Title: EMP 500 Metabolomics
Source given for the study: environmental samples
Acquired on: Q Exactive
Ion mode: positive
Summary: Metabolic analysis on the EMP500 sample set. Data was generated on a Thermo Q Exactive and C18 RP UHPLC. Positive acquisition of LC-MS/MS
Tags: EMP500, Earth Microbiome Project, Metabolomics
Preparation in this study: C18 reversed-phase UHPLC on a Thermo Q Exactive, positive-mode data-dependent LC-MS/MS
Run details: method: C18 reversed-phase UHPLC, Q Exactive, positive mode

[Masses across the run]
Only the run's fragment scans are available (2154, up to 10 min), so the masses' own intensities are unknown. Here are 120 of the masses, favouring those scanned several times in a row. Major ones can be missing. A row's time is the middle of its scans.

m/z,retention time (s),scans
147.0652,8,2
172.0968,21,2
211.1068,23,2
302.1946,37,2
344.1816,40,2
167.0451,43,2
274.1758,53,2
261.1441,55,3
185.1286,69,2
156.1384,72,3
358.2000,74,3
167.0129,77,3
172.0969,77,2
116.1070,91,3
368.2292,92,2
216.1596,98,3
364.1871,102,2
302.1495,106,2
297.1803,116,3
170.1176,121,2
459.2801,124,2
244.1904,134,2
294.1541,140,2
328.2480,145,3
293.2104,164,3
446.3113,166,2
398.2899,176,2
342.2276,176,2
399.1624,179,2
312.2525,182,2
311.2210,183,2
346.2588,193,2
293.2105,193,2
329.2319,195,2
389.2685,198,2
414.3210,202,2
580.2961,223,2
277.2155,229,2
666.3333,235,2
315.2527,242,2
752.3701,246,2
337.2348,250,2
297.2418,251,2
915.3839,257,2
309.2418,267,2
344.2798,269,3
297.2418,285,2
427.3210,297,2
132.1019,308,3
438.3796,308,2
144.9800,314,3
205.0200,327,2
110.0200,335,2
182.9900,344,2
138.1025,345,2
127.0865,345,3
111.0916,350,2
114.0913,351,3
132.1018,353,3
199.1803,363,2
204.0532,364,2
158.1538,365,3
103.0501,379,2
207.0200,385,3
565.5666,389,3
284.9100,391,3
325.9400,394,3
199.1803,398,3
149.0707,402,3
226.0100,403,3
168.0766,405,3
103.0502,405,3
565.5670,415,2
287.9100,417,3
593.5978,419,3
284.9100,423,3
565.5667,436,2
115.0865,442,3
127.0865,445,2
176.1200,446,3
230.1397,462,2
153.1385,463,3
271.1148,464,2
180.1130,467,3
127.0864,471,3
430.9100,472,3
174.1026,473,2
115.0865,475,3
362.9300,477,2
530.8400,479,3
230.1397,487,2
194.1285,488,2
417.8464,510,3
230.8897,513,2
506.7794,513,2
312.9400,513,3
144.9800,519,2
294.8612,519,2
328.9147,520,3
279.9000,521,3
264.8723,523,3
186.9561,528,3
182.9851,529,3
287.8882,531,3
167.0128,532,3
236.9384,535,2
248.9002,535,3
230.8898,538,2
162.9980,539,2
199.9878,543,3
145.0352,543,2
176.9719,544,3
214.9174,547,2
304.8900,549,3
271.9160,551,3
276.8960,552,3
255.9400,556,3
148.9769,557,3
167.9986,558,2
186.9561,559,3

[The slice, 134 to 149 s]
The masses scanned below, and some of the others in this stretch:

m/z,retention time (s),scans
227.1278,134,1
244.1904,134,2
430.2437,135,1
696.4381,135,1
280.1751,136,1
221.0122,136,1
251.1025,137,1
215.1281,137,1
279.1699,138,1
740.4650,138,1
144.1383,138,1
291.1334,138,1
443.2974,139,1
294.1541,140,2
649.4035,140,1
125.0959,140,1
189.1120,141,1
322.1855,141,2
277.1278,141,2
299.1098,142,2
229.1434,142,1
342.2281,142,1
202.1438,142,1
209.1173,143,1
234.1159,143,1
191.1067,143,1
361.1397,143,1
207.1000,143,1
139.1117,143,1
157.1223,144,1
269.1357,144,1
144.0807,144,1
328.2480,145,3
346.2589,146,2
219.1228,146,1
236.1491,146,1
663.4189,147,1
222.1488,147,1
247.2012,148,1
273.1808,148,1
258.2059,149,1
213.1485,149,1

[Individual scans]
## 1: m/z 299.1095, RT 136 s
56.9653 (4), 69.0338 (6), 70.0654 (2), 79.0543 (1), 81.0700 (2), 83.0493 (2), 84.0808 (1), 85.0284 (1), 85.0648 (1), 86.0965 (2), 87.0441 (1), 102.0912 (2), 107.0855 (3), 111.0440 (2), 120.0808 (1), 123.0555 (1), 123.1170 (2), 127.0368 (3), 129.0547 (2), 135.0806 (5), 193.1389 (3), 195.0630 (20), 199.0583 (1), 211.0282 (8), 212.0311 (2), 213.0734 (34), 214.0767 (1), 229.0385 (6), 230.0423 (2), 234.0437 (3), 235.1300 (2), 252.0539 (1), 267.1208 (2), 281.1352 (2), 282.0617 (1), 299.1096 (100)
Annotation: Fragments: 213.0734 C8H14NaO5+, 195.0630 C8H12NaO4+, 135.0806 C9H11O+, 127.0368 C4H8NaO3+, 107.0855 C8H11+, 69.0338 C4H5O+. Tentative composition C12H20NaO7+.

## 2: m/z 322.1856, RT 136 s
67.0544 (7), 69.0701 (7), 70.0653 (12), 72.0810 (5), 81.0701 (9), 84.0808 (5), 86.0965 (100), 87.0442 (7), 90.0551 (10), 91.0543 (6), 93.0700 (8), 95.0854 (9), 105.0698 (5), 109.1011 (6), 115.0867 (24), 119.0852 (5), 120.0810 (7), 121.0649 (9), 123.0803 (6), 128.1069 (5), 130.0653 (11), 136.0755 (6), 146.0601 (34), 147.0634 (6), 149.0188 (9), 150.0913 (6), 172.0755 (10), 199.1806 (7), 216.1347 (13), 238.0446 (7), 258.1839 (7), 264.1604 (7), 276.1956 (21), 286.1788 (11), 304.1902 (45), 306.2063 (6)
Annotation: Ion formula C14H28NO7+; adduct and structure open. A better scan would help confirm this.

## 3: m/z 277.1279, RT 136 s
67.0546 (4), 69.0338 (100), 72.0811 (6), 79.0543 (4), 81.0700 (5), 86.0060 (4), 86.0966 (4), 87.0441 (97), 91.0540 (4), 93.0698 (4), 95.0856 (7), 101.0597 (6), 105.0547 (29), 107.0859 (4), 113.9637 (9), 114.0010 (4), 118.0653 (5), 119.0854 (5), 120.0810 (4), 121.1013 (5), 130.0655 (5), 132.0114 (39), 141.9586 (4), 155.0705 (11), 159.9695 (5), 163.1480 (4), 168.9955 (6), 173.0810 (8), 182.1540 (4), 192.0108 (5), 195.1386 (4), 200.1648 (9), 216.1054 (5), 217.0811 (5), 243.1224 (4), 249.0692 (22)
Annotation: Peaks explained: 87.0441 C4H7O2+, 69.0338 C4H5O+. C12H21O7+; most likely C12H20O7 as [M+H]+. No structure assigned.
Candidates for C12H20O7 [M+H]+, with the chance of each:
- 3R-[3R-(3R-Hydroxybutyryloxy)-butyryloxy)buteric acid, CC(O)CC(=O)OC(C)CC(=O)OC(C)CC(=O)O: 0.35
- bkos#12, CC1OC(OCCCC(=O)CC(=O)O)C(O)CC1O: 0.03
- none of these: 0.62

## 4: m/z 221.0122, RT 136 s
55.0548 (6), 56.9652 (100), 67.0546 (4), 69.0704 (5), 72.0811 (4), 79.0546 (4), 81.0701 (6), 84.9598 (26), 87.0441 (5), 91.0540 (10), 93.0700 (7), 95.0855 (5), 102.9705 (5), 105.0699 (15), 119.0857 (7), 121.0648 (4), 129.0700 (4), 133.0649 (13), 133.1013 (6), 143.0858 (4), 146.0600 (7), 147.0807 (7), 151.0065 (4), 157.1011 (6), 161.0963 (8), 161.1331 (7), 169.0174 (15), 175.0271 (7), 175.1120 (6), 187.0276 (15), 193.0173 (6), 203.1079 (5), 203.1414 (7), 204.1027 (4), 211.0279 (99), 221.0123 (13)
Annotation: Likely calcium adduct ion: CaC9H9O4+.

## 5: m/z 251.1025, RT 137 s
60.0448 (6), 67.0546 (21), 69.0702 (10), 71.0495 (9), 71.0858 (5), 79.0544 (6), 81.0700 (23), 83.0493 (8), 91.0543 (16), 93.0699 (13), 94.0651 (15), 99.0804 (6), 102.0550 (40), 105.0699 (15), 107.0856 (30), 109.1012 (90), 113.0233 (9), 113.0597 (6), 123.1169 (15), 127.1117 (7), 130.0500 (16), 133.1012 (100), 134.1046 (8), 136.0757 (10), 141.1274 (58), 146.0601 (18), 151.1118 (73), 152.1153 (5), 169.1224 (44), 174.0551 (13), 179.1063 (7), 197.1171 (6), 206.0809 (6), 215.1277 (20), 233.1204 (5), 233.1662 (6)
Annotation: C12H15N2O4+; most likely C12H14N2O4 as [M+H]+. No structure assigned. A better scan would help confirm this.
Candidates for C12H14N2O4 [M+H]+, with the chance of each:
- methyl 4-(2-aminophenyl)-2-formamido-4-oxobutanoate, COC(=O)C(CC(=O)c1ccccc1N)NC=O: 0.28
- none of these: 0.72

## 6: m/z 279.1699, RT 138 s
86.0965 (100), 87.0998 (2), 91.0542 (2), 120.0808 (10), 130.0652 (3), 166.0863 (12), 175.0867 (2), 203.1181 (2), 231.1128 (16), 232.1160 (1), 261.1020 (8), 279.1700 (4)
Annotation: [M+H]+ of C15H22N2O3; a weak lead is H-Leu-Phe-OH, CC(C)CC(N)C(=O)NC(Cc1ccccc1)C(=O)O or something close to it.
Candidates for C15H22N2O3 [M+H]+, with the chance of each:
- H-Leu-Phe-OH, CC(C)CC(N)C(=O)NC(Cc1ccccc1)C(=O)O: 0.24
- none of these: 0.76

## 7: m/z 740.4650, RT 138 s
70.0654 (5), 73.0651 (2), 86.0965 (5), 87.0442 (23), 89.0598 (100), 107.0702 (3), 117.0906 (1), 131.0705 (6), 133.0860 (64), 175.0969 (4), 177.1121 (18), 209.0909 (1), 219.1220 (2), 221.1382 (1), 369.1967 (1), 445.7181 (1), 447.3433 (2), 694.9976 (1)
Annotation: Fragment formulas: 133.0860 C6H13O3+, 89.0598 C4H9O2+. [M+NH4]+ of C32H66O17, probably HO-PEG16-OH, OCCOCCOCCOCCOCCOCCOCCOCCOCCOCCOCCOCCOCCOCCOCCOCCO.
Candidates for C32H66O17 [M+NH4]+, with the chance of each:
- HO-PEG16-OH, OCCOCCOCCOCCOCCOCCOCCOCCOCCOCCOCCOCCOCCOCCOCCOCCO: 0.83
- none of these: 0.17

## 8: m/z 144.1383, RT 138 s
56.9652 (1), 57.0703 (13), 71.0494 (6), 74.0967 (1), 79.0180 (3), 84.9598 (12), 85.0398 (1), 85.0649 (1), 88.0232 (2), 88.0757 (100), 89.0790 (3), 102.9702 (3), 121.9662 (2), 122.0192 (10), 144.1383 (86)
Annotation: Mass differences fit C4H8 to 88.0757. C8H18NO+; most likely C8H17NO as [M+H]+. No structure assigned.
Candidates for C8H17NO [M+H]+, with the chance of each:
- Octanamide, CCCCCCCC(N)=O: 0.50
- none of these: 0.50

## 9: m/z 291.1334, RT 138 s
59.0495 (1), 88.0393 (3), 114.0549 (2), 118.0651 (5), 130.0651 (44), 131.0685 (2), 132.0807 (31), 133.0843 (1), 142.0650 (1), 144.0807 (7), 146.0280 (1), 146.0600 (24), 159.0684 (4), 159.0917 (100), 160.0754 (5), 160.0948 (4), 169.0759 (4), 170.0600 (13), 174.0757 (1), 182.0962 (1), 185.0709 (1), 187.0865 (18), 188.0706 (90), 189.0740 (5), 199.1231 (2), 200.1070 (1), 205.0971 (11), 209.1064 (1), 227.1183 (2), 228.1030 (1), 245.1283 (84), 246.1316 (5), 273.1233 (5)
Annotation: Mass differences fit CH2O2 to 245.1283, C5H8O4 to 159.0917. Fragments: 188.0706 C11H10NO2+, 159.0917 C10H11N2+. C15H19N2O4+; most likely C15H18N2O4 as [M+H]+. No structure assigned.
Candidates for C15H18N2O4 [M+H]+, with the chance of each:
- 3-hydroxybutyroyl tryptophan, CC(O)CC(=O)NC(Cc1c[nH]c2ccccc12)C(=O)O (in silico): 0.08
- 2-(2-hydroxybutanoylamino)-3-(1H-indol-3-yl)propanoic acid, CCC(O)C(=O)NC(Cc1c[nH]c2ccccc12)C(=O)O (in silico): 0.05
- CCC(O)CC(=O)NC(Cc1c[nH]c2c1=CC=C=2)C(=O)O (in silico): 0.03
- none of these: 0.84

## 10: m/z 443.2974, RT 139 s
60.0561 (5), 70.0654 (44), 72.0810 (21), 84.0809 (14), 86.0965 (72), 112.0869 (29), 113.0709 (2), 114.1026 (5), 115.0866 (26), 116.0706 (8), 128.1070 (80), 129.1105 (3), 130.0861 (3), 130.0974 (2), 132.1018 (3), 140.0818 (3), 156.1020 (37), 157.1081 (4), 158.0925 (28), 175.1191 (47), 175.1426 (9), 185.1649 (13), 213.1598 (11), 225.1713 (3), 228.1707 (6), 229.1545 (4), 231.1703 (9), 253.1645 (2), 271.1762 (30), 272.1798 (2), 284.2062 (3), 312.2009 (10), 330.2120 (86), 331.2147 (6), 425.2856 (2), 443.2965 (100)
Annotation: Peaks explained: 330.2120 C14H28N5O4+, 128.1070 C7H14NO+. C20H39N6O5+; most likely C20H38N6O5 as [M+H]+. No structure assigned.

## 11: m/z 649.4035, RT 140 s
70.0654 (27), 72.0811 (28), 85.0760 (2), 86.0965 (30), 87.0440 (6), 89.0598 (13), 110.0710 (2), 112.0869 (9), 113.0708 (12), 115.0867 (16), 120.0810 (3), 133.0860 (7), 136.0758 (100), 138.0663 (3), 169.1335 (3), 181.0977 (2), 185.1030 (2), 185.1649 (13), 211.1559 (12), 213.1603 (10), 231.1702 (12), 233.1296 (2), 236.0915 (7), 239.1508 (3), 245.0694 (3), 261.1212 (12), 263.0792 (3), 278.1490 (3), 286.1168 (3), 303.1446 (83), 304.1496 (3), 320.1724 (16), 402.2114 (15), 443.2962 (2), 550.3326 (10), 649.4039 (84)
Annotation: Low-mass fragments fit 136.0758 C8H10NO+, 115.0867 C5H11N2O+, 86.0965 C5H12N+, 72.0811 C4H10N+, 70.0654 C4H8N+. Commonly read as 136.0758 (tyrosine immonium), 86.0965 (leucine or isoleucine immonium), 70.0654 (proline immonium), though other structures fit. Formula candidates: C35H57N2O9+ 0.12. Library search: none.

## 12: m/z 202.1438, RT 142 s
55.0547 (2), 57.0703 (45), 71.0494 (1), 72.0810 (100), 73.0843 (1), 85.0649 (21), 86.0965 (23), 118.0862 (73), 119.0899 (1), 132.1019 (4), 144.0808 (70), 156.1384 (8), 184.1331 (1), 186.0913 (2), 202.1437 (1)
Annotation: Fragment formulas: 156.1384 C9H18NO+, 118.0862 C5H12NO2+, 86.0965 C5H12N+, 85.0649 C5H9O+, 72.0810 C4H10N+, 57.0703 C4H9+. C10H20NO3+; most likely C10H19NO3 as [M+H]+. No structure assigned. Class: Carboxylic acids and derivatives.
Candidates for C10H19NO3 [M+H]+, with the chance of each:
- 3-methyl-2-(2-methylbutanoylamino)butanoic acid, CCC(C)C(=O)NC(C(=O)O)C(C)C (in silico): 0.07
- CC(C)CC(=O)NC(C(=O)O)C(C)C: 0.04
- none of these: 0.89

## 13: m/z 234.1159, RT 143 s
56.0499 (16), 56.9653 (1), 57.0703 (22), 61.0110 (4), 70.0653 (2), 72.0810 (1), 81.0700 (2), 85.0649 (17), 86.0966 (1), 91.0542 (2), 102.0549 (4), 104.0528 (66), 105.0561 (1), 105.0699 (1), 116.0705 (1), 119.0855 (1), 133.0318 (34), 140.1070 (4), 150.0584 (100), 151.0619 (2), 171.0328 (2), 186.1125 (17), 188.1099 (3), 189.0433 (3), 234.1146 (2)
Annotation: Fragment formulas: 150.0584 C5H12NO2S+, 104.0528 C4H10NS+. C10H20NO3S+; most likely C10H19NO3S as [M+H]+. No structure assigned.

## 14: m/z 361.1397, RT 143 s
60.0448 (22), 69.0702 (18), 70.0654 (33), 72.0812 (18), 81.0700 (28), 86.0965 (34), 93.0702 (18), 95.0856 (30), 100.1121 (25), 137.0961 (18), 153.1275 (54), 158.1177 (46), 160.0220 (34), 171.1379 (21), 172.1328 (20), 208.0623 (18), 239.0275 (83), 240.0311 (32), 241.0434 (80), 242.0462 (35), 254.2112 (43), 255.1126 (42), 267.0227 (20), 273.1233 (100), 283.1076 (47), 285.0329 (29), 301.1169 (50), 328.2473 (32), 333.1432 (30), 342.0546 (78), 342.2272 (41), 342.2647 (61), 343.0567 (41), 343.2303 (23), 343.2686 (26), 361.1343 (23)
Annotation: C18H21N2O6+; most likely C18H20N2O6 as [M+H]+. No structure assigned. A better scan would help confirm this.

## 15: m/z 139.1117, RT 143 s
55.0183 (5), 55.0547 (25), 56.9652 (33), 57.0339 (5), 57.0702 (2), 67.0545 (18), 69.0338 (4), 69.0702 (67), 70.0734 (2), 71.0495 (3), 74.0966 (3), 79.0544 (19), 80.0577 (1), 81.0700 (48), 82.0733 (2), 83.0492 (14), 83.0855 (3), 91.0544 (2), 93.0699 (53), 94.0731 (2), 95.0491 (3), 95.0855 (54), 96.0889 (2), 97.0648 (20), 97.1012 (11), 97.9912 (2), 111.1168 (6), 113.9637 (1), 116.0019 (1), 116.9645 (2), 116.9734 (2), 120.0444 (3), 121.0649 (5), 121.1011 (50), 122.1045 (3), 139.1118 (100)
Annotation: Ion formula C9H15O+; adduct and structure open.

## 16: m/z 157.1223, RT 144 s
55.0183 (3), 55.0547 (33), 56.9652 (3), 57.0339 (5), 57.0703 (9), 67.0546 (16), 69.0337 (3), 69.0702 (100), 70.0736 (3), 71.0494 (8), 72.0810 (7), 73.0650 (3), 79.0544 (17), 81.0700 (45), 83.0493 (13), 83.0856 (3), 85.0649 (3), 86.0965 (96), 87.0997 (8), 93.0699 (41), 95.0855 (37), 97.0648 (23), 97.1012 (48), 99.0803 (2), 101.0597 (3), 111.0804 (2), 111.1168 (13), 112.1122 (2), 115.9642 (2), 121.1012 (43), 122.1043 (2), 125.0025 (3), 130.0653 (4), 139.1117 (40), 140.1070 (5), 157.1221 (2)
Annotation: The precursor loses H2O (water) to 139.1117, H4O2 (two waters) to 121.1012, C4H8O2 (C4H8O2) to 69.0702. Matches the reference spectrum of 4S-Hydroxy-2E-nonenal. Formula C9H16O2, ion [M+H]+, structure CCCCCC(O)C=CC=O. Ambiguous: Allyl hexanoate (C=CCOC(=O)CCCCC) fits too.

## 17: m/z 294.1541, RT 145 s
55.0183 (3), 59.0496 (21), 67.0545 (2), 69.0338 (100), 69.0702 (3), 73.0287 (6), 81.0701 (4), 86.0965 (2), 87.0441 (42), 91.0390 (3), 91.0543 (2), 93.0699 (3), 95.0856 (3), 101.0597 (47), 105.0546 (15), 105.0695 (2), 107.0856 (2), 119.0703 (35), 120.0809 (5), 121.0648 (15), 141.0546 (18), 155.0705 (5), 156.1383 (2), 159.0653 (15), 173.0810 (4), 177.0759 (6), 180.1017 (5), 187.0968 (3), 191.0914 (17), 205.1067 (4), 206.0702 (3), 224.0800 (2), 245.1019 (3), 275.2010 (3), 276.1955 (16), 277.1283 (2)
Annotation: Elutes with scan 3, and together they fit one molecule, C12H20O7, as [M+H]+ there and [M+NH4]+ here. So this ion is probably C12H24NO7+.

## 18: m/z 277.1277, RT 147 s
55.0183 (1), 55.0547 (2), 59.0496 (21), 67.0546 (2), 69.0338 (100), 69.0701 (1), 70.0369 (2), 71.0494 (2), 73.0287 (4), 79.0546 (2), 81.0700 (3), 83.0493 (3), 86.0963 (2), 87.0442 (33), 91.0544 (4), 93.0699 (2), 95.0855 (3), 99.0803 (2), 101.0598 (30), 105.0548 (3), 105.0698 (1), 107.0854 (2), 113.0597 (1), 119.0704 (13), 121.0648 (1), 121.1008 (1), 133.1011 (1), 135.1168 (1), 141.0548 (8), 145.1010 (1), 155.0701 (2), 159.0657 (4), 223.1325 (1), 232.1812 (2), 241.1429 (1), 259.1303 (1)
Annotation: Assigned product ions: 87.0442 C4H7O2+, 69.0338 C4H5O+. C12H21O7+; most likely C12H20O7 as [M+H]+. No structure assigned.
Candidates for C12H20O7 [M+H]+, with the chance of each:
- 3R-[3R-(3R-Hydroxybutyryloxy)-butyryloxy)buteric acid, CC(O)CC(=O)OC(C)CC(=O)OC(C)CC(=O)O: 0.12
- COC(=O)CC(C)OC(=O)CC(C)OC(=O)CCO (in silico): 0.03
- none of these: 0.85

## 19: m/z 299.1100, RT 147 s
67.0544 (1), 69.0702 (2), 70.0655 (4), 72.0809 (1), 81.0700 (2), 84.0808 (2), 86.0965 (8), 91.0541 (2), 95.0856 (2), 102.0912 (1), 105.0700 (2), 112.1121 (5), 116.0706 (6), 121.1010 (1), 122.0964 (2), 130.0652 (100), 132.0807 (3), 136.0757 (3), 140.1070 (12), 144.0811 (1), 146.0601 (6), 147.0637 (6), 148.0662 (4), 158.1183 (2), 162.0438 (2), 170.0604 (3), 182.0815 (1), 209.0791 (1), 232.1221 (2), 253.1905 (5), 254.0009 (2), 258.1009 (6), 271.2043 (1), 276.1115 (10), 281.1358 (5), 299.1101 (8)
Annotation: Appears at about the same time as scan 3, and together they fit one molecule, C12H20O7, as [M+H]+ there and [M+Na]+ here. That would make the ion C12H20NaO7+.

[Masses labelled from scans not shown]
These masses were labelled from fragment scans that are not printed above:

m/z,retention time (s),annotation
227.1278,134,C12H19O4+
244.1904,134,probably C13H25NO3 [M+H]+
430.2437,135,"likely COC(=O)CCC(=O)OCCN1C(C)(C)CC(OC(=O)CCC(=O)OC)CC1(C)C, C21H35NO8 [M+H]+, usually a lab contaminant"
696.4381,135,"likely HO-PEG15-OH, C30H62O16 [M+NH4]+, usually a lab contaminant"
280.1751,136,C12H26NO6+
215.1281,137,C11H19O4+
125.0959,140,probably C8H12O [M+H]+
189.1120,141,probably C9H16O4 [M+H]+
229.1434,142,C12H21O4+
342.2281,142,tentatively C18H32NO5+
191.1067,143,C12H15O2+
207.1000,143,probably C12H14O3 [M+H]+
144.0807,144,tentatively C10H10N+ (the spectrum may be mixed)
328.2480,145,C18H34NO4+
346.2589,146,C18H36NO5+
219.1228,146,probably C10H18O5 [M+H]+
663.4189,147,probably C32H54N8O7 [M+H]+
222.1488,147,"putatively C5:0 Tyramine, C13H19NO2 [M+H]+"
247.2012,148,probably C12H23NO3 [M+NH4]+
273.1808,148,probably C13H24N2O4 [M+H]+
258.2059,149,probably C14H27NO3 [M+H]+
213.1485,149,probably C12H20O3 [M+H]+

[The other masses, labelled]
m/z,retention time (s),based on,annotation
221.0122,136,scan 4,probably a calcium adduct ion
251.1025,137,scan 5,probably C12H14N2O4 [M+H]+
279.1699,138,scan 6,"tentatively H-Leu-Phe-OH or an isomer, C15H22N2O3 [M+H]+"
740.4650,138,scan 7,"likely HO-PEG16-OH, C32H66O17 [M+NH4]+, usually a lab contaminant"
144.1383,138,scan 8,probably C8H17NO [M+H]+
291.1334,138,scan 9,probably C15H18N2O4 [M+H]+
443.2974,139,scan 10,probably C20H38N6O5 [M+H]+
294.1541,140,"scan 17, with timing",probably [M+NH4]+ of the molecule that gives 277.1278 (C12H20O7)
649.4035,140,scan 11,unknown
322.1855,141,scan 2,probably C14H28NO7+
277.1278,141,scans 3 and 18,probably C12H20O7 [M+H]+
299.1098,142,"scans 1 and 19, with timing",probably [M+Na]+ of the molecule that gives 277.1278 (C12H20O7)
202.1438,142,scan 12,probably C10H19NO3 [M+H]+
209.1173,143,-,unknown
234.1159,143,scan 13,probably C10H19NO3S [M+H]+
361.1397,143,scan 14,probably C18H20N2O6 [M+H]+
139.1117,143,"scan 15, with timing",probably [M+H-H2O]+ of the molecule that gives 157.1223 (putatively 4S-Hydroxy-2E-nonenal or an isomer)
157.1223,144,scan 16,"putatively 4S-Hydroxy-2E-nonenal or an isomer, C9H16O2 [M+H]+"
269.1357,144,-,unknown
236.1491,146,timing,probably [M+NH4]+ of the molecule that gives 219.1228 (C10H18O5)

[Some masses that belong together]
- At 141 s, 3 masses probably come from one molecule, C12H20O7: 277.1278 [M+H]+, 299.1098 [M+Na]+ and 294.1541 [M+NH4]+.
- At 144 s, 2 masses probably come from one molecule, putatively 4S-Hydroxy-2E-nonenal or an isomer (C9H16O2): 157.1223 [M+H]+ and 139.1117 [M+H-H2O]+.
- At 146 s, 2 masses probably come from one molecule, C10H18O5: 219.1228 [M+H]+ and 236.1491 [M+NH4]+.